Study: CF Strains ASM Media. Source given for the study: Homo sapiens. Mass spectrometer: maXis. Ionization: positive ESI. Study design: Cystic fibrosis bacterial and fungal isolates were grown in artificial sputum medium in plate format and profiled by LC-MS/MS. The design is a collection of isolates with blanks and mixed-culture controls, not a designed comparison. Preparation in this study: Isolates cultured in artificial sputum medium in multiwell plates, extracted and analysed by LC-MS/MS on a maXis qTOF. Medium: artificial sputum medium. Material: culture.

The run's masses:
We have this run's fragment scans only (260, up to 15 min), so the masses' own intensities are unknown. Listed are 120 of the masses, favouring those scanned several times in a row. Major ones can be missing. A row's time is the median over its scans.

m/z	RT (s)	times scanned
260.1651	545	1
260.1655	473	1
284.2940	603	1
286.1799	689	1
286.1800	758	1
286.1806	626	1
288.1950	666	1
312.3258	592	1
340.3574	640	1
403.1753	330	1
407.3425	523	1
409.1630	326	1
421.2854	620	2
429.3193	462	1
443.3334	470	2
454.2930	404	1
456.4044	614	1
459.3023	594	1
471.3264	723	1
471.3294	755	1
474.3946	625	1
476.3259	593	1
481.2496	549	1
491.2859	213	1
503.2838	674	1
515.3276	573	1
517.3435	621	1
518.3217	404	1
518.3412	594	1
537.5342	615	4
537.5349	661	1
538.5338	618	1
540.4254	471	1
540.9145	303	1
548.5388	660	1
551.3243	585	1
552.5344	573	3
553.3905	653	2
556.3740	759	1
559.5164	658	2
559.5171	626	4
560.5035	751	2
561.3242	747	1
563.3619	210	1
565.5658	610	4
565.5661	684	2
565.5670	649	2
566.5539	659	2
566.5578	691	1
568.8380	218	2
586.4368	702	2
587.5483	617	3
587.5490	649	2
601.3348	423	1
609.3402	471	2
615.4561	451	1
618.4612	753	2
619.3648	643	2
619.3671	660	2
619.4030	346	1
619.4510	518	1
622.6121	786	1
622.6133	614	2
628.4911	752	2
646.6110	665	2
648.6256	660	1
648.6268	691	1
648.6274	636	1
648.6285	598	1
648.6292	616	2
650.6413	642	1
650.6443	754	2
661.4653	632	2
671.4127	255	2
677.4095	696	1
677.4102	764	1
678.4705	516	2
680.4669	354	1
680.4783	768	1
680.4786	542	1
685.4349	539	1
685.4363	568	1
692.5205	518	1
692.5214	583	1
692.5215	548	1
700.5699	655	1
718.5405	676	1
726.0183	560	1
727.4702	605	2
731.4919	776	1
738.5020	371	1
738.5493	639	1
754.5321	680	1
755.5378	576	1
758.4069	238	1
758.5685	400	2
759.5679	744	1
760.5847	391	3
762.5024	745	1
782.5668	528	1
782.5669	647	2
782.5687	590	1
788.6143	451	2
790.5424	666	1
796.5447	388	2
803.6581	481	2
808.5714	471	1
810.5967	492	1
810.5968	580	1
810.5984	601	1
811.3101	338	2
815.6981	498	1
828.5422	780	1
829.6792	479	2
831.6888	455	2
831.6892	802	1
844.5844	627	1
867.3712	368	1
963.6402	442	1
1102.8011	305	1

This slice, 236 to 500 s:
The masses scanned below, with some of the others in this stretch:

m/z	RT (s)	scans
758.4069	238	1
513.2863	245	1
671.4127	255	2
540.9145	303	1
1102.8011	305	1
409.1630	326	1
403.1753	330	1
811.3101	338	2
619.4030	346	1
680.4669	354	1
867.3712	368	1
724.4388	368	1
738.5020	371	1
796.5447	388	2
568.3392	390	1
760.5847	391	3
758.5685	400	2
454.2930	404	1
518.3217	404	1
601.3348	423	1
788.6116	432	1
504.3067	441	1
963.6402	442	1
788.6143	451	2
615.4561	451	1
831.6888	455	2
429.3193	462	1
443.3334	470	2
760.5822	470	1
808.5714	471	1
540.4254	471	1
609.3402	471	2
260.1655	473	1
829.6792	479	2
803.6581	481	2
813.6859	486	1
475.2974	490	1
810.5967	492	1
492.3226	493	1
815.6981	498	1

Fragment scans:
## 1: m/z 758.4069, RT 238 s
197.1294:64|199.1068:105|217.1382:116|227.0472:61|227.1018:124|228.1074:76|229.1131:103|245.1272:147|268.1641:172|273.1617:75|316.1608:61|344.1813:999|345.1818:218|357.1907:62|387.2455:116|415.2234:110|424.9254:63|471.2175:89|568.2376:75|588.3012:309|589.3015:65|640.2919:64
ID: Ion C37H56N7O10+, likely [M+H]+ of C37H55N7O10; structure open. This scan alone may not settle the call.
Peak formulas, by exact mass:
  640.2919 = C33H42N3O10+
  471.2175 = C19H31N6O8+
  227.1018 = C10H15N2O4+
  199.1068 = C9H15N2O3+
  197.1294 = C10H17N2O2+
Chance of each structure for C37H55N7O10 [M+H]+:
  CC(NC(=O)C(N)C(C)C)C(=O)N1CCCC1C(=O)NC(Cc1ccccc1)C(=O)N1CCCC1C(=O)NC(CCC(=O)O)C(=O)NC(C(=O)O)C(C)C (in silico) 0.16
  not listed 0.84

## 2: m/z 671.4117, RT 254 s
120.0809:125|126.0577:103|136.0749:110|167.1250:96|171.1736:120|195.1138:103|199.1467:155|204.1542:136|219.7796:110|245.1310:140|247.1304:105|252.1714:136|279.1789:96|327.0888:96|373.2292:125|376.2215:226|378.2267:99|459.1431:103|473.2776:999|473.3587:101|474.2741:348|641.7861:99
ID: Tentative composition C35H55N6O7+.
Peak formulas, by exact mass:
  474.2741 = C24H36N5O5+
  473.2776 = C25H37N4O5+
  373.2292 = C25H29N2O+
  252.1714 = C13H22N3O2+
  245.1310 = C19H17+
  199.1467 = C15H19+
  195.1138 = C10H15N2O2+
  171.1736 = C11H23O+
  136.0749 = C8H10NO+
  120.0809 = C8H10N+
Chance of each structure for C35H54N6O7 [M+H]+:
  CC(C)CC(NC(=O)C(Cc1ccccc1)NC(=O)C1CCCN1C(=O)C1CCCN1C(=O)C(NC(=O)C(N)C(C)C)C(C)C)C(=O)O 0.18
  not listed 0.82

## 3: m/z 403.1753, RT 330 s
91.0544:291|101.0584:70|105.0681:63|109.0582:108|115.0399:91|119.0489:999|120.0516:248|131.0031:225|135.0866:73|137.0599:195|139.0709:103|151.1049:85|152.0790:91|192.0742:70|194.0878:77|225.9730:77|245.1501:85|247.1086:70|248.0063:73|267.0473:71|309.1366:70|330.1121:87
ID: Tentative composition C22H27O7+.
Peak formulas, by exact mass:
  137.0599 = C8H9O2+
  119.0489 = C8H7O+
  115.0399 = C5H7O3+
  101.0584 = C5H9O2+
  91.0544 = C7H7+

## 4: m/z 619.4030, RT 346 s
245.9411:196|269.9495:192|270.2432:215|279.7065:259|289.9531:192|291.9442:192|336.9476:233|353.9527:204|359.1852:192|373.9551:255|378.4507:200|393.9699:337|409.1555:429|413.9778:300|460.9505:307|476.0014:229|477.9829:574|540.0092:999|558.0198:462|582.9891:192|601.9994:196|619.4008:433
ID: Tentative composition C39H55O6+. The call may need more than this one scan. Much of the strong signal is not assigned to this ion.

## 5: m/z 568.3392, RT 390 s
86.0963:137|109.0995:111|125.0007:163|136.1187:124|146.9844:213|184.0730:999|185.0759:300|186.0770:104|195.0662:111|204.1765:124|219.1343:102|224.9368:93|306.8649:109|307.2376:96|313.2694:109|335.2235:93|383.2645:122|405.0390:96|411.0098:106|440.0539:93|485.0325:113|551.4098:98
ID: Tentative composition C30H51NO7P+. Likely class: Glycerophospholipids.
Peak formulas, by exact mass:
  335.2235 = C20H31O4+
  307.2376 = C16H36O3P+
  195.0662 = C10H11O4+
  184.0730 = C5H15NO4P+
  146.9844 = C4H4O4P+
  125.0007 = C2H6O4P+
  86.0963 = C5H12N+

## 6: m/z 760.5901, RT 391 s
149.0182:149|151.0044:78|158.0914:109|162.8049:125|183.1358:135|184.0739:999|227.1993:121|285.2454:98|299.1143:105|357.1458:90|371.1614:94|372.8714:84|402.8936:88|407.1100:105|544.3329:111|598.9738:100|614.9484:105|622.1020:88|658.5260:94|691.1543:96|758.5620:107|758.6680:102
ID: Tentative composition C42H83NO8P+.

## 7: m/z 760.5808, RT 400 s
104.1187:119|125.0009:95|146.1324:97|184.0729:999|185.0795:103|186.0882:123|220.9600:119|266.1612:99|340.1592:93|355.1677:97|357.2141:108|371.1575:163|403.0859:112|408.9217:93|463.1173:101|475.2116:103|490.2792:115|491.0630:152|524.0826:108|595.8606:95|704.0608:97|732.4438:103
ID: Tentative composition C42H83NO8P+.

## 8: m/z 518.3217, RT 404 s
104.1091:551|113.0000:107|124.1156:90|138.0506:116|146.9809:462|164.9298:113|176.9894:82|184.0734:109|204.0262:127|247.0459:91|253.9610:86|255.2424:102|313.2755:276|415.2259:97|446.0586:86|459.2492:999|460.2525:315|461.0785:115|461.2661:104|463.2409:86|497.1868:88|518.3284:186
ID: A weak lead: LPC 16:0, C24H50NO7P, [M+Na]+.
Peak formulas, by exact mass:
  461.2661 = C21H43NaO7P+ (loss of C3H7N)
  459.2492 = C21H41NaO7P+ (loss of C3H9N)
  313.2755 = C19H37O3+
  146.9809 = C2H5NaO4P+

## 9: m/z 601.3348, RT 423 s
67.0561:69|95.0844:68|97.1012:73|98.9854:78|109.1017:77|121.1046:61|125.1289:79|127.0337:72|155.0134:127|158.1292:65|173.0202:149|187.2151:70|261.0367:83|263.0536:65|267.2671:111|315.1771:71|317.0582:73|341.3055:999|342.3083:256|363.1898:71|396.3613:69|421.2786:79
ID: Probably LPI 18:0, C27H53O12P, as [M+H]+.
Peak formulas, by exact mass:
  421.2786 = C21H41O8+
  341.3055 = C21H41O3+
  315.1771 = C23H23O+
  267.2671 = C18H35O+
  261.0367 = C6H14O9P+
  173.0202 = C3H10O6P+
  109.1017 = C8H13+
  98.9854 = H4O4P+
  97.1012 = C7H13+
  95.0844 = C7H11+

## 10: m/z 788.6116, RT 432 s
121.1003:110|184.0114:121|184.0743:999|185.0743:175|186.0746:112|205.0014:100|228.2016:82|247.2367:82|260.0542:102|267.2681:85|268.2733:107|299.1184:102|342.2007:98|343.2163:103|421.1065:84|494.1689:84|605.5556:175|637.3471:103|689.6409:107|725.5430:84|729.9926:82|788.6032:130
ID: A weak lead: PC 36:1, C44H86NO8P, [M+H]+.
Peak formulas, by exact mass:
  725.5430 = C42H78O7P+
  267.2681 = C18H35O+
  186.0746 = C8H12NO4+
  121.1003 = C9H13+

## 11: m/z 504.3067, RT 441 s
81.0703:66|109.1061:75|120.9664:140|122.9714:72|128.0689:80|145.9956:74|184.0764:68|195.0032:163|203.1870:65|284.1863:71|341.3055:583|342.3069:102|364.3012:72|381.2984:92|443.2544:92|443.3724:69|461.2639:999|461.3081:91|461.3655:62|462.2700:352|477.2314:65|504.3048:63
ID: A weak lead: LPE 18:0, C23H48NO7P, [M+Na]+.
Peak formulas, by exact mass:
  504.3048 = C23H48NNaO7P+ precursor
  461.2639 = C21H43NaO7P+ (loss of C2H5N)
  443.2544 = C21H41NaO6P+ (loss of C2H7NO)
  381.2984 = C21H42NaO4+
  341.3055 = C21H41O3+
  284.1863 = C15H26NO4+
  195.0032 = C3H9NaO6P+
  184.0764 = C12H10NO+
  128.0689 = C4H11NNaO2+
  81.0703 = C6H9+

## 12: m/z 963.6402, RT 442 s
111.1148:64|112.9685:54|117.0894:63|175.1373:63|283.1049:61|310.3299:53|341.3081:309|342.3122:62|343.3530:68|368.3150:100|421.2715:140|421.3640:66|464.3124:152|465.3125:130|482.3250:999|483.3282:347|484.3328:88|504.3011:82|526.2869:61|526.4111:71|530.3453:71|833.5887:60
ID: Comes out with scan 11, and together they fit one molecule, C23H48NO7P, as [M+Na]+ there and [2M+H]+ here. So this ion is probably C46H97N2O14P2+.
Peak formulas, by exact mass:
  530.3453 = C24H53NO9P+
  421.3640 = C22H49N2O5+
  368.3150 = C22H42NO3+
  283.1049 = C9H20N2O6P+

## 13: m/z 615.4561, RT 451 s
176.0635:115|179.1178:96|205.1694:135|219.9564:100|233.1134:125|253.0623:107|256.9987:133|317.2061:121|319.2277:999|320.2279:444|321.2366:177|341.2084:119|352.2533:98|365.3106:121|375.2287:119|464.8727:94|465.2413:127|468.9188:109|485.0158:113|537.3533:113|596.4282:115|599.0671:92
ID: Tentative composition C36H64NaO6+. The call may need more than this one scan. Much of the strong signal is not assigned to this ion.

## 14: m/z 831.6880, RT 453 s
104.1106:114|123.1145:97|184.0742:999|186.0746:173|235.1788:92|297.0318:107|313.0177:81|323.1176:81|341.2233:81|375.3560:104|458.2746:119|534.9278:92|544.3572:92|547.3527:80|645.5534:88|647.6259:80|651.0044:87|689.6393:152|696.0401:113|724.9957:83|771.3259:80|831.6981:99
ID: Tentative composition C47H96N2O7P+.
Peak formulas, by exact mass:
  831.6981 = C47H96N2O7P+ precursor
  375.3560 = C21H47N2O3+
  235.1788 = C14H23N2O+
  186.0746 = C8H12NO4+

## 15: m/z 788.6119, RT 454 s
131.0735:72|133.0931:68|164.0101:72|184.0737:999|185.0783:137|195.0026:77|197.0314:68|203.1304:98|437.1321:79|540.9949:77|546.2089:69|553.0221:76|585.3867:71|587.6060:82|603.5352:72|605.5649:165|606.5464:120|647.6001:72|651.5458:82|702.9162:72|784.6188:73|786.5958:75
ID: Tentative composition C44H87NO8P+.
Peak formulas, by exact mass:
  651.5458 = C40H76O4P+
  647.6001 = C42H79O4+
  606.5464 = C38H72NO4+
  603.5352 = C39H71O4+
  184.0737 = C5H15NO4P+
  164.0101 = C4H7NO4P+

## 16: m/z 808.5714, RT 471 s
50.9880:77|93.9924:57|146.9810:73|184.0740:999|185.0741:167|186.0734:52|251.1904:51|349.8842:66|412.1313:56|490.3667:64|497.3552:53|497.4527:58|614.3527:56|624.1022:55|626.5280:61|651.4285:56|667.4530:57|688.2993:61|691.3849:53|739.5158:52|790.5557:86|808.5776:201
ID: Ion C42H83NO11P+, likely [M+H]+ of C42H82NO11P; structure open. Likely class: Glycerophospholipids.
Peak formulas, by exact mass:
  808.5776 = C42H83NO11P+ precursor
  790.5557 = C42H81NO10P+ (loss of H2O)
  739.5158 = C38H76O11P+ (loss of C4H7N)
  667.4530 = C34H68O10P+
  651.4285 = C33H64O10P+
  626.5280 = C37H73NO4P+
  497.4527 = C31H61O4+
  490.3667 = C26H53NO5P+
  184.0740 = C5H15NO4P+
  93.9924 = C4NO2+
Chance of each structure:
  CCCCCCCCCCCCCCCC(=O)OCC(COP(=O)([O-])OCC[N+](C)(C)C)OC(=O)CCCCCCCC1OOC(CCCCCCCC)O1 as [M+H]+ 0.45
  CCCCCCCCCCCCCCCC(=O)OCC(COP(=O)(O)OCC[N+](C)(C)C)OC(=O)CCCCCCCC1OOOC1CCCCCCCC as [M]+ 0.07
  not listed 0.48

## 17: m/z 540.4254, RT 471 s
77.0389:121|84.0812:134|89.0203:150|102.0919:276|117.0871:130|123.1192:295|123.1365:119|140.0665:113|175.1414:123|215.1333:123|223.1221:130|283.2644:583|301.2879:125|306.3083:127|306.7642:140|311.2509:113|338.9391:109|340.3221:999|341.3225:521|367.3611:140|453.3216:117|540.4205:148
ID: Tentative composition C31H58NO6+.
Peak formulas, by exact mass:
  540.4205 = C31H58NO6+ precursor
  453.3216 = C26H45O6+ (loss of C5H13N)
  340.3221 = C21H42NO2+
  301.2879 = C22H37+
  283.2644 = C18H35O2+
  102.0919 = C5H12NO+
  84.0812 = C5H10N+
  77.0389 = C6H5+

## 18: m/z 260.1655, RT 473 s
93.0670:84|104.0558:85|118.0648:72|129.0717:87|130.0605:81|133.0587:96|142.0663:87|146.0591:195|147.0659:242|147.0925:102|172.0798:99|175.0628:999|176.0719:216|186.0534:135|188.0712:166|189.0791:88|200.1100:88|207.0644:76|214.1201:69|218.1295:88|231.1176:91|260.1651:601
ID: Tentatively 2-heptyl-3-hydroxy-4(1H)-Quinolone, CCCCCCCc1nc2ccccc2c(O)c1O or a related isomer (C16H21NO2, [M+H]+). This scan alone may not settle the call.
Peak formulas, by exact mass:
  260.1651 = C16H22NO2+ precursor
  188.0712 = C11H10NO2+ (loss of C5H12)
  176.0719 = C10H10NO2+ (loss of C6H12)
  146.0591 = C9H8NO+
  142.0663 = C10H8N+
  118.0648 = C8H8N+
Chance of each structure for C16H21NO2 [M+H]+:
  2-heptyl-3-hydroxy-4(1H)-Quinolone, CCCCCCCc1nc2ccccc2c(O)c1O 0.39
  not listed 0.61

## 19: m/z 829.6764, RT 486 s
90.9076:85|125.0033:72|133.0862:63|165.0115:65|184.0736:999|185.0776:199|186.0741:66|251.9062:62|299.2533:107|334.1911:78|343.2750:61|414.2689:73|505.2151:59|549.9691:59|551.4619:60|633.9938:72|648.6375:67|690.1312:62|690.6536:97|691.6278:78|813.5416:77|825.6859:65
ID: Tentative composition C47H94N2O7P+.
Peak formulas, by exact mass:
  690.6536 = C41H89NO4P+
  184.0736 = C5H15NO4P+

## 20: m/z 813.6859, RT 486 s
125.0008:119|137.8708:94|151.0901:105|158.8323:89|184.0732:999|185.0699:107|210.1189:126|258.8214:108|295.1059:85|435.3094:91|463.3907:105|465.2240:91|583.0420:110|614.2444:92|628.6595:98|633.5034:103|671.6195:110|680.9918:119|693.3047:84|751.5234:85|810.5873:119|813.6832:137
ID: Ion C47H94N2O6P+, likely [M+H]+ of C47H93N2O6P; structure open. Likely class: Sphingolipids.
Peak formulas, by exact mass:
  813.6832 = C47H94N2O6P+ precursor
  184.0732 = C5H15NO4P+
  125.0008 = C2H6O4P+

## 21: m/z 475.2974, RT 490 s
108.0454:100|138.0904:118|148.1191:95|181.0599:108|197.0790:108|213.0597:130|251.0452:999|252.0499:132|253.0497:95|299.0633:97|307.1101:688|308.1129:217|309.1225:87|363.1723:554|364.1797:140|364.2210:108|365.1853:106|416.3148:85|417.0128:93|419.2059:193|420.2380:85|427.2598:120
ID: Ion C28H44O4P+, likely [M+H]+ of C28H43O4P; structure open. This scan alone may not settle the call.
Peak formulas, by exact mass:
  365.1853 = C20H30O4P+
  363.1723 = C20H28O4P+
  309.1225 = C16H22O4P+
  307.1101 = C16H20O4P+
  251.0452 = C12H12O4P+
Chance of each structure for C28H43O4P [M+H]+:
  CC(C)(C)CC(C)(C)c1ccc(OP(=O)(O)Oc2ccc(C(C)(C)CC(C)(C)C)cc2)cc1 0.21
  bis(4-tert-butylphenyl) 2-ethylhexyl phosphate, CCCCC(CC)COP(=O)(Oc1ccc(C(C)(C)C)cc1)Oc1ccc(C(C)(C)C)cc1 0.08
  bis(4-octylphenyl) hydrogen phosphate, CCCCCCCCc1ccc(OP(=O)(O)Oc2ccc(CCCCCCCC)cc2)cc1 0.05
  bis(2,4-ditert-butylphenyl) hydrogen phosphate, CC(C)(C)c1ccc(OP(=O)(O)Oc2ccc(C(C)(C)C)cc2C(C)(C)C)c(C(C)(C)C)c1 0.03
  not listed 0.63

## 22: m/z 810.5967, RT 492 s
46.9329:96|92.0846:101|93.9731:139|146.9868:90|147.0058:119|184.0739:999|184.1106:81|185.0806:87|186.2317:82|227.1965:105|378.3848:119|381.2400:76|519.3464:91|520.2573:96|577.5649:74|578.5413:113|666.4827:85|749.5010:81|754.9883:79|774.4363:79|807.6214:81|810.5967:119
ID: Probably PC 38:4, C46H84NO8P, as [M+H]+.
Peak formulas, by exact mass:
  810.5967 = C46H85NO8P+ precursor
  666.4827 = C38H69NO6P+
  519.3464 = C27H52O7P+
  185.0806 = C9H13O4+
  184.0739 = C5H15NO4P+
  147.0058 = CH8O6P+

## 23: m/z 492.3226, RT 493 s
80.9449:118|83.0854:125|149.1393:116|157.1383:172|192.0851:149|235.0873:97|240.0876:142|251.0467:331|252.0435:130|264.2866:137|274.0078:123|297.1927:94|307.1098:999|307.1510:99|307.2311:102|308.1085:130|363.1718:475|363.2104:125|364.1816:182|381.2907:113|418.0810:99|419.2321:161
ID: Elutes with scan 21, and together they fit one molecule, C28H43O4P, as [M+H]+ there and [M+NH4]+ here. The ion is then C28H47NO4P+.
Peak formulas, by exact mass:
  419.2321 = C24H36O4P+ (loss of C4H11N)
  363.2104 = C21H32O3P+
  363.1718 = C20H28O4P+
  307.1098 = C16H20O4P+
  251.0467 = C12H12O4P+
  83.0854 = C6H11+

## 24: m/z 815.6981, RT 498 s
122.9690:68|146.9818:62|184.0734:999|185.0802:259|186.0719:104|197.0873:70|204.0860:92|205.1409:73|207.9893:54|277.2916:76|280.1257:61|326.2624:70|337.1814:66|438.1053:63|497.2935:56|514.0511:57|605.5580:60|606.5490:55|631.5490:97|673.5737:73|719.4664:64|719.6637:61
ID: Ion C47H96N2O6P+, likely [M+H]+ of C47H95N2O6P; structure open.
Peak formulas, by exact mass:
  631.5490 = C36H76N2O4P+
  605.5580 = C38H73N2O3+
  184.0734 = C5H15NO4P+

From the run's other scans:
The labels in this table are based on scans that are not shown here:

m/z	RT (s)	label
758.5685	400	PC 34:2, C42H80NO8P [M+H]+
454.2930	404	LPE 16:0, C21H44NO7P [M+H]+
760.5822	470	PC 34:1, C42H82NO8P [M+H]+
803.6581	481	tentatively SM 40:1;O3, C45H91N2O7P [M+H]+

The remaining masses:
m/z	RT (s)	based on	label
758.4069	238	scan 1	probably C37H55N7O10 [M+H]+
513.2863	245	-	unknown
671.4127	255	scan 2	tentatively C35H55N6O7+
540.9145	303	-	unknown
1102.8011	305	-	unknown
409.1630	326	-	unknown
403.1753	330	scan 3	tentatively C22H27O7+
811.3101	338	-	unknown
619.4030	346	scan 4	tentatively C39H55O6+ (the spectrum may be mixed)
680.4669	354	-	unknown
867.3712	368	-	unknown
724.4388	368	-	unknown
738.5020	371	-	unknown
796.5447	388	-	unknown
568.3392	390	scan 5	tentatively C30H51NO7P+
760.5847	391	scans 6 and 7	tentatively C42H83NO8P+
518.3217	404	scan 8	tentatively LPC 16:0, C24H50NO7P [M+Na]+
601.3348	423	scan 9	likely LPI 18:0, C27H53O12P [M+H]+
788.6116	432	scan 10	tentatively PC 36:1, C44H86NO8P [M+H]+
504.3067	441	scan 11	tentatively LPE 18:0, C23H48NO7P [M+Na]+
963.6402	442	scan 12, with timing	probably [2M+H]+ of the molecule that gives 504.3067 (tentatively LPE 18:0)
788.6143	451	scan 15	tentatively C44H87NO8P+
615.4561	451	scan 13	tentatively C36H64NaO6+ (the spectrum may be mixed)
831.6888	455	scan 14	tentatively C47H96N2O7P+
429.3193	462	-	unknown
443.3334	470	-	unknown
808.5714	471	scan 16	probably C42H82NO11P [M+H]+
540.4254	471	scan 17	tentatively C31H58NO6+
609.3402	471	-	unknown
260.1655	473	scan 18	tentatively 2-heptyl-3-hydroxy-4(1H)-Quinolone or an isomer, C16H21NO2 [M+H]+
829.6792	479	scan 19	tentatively C47H94N2O7P+
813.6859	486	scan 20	probably C47H93N2O6P [M+H]+
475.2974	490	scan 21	probably C28H43O4P [M+H]+
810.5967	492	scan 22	likely PC 38:4, C46H84NO8P [M+H]+
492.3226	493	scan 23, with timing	probably [M+NH4]+ of the molecule that gives 475.2974 (C28H43O4P)
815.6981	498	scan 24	probably C47H95N2O6P [M+H]+

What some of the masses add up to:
- At 441 s, 2 masses probably come from one molecule, tentatively LPE 18:0 (C23H48NO7P): 504.3067 [M+Na]+ and 963.6402 [2M+H]+.
- At 490 s, 2 masses probably come from one molecule, C28H43O4P: 475.2974 [M+H]+ and 492.3226 [M+NH4]+.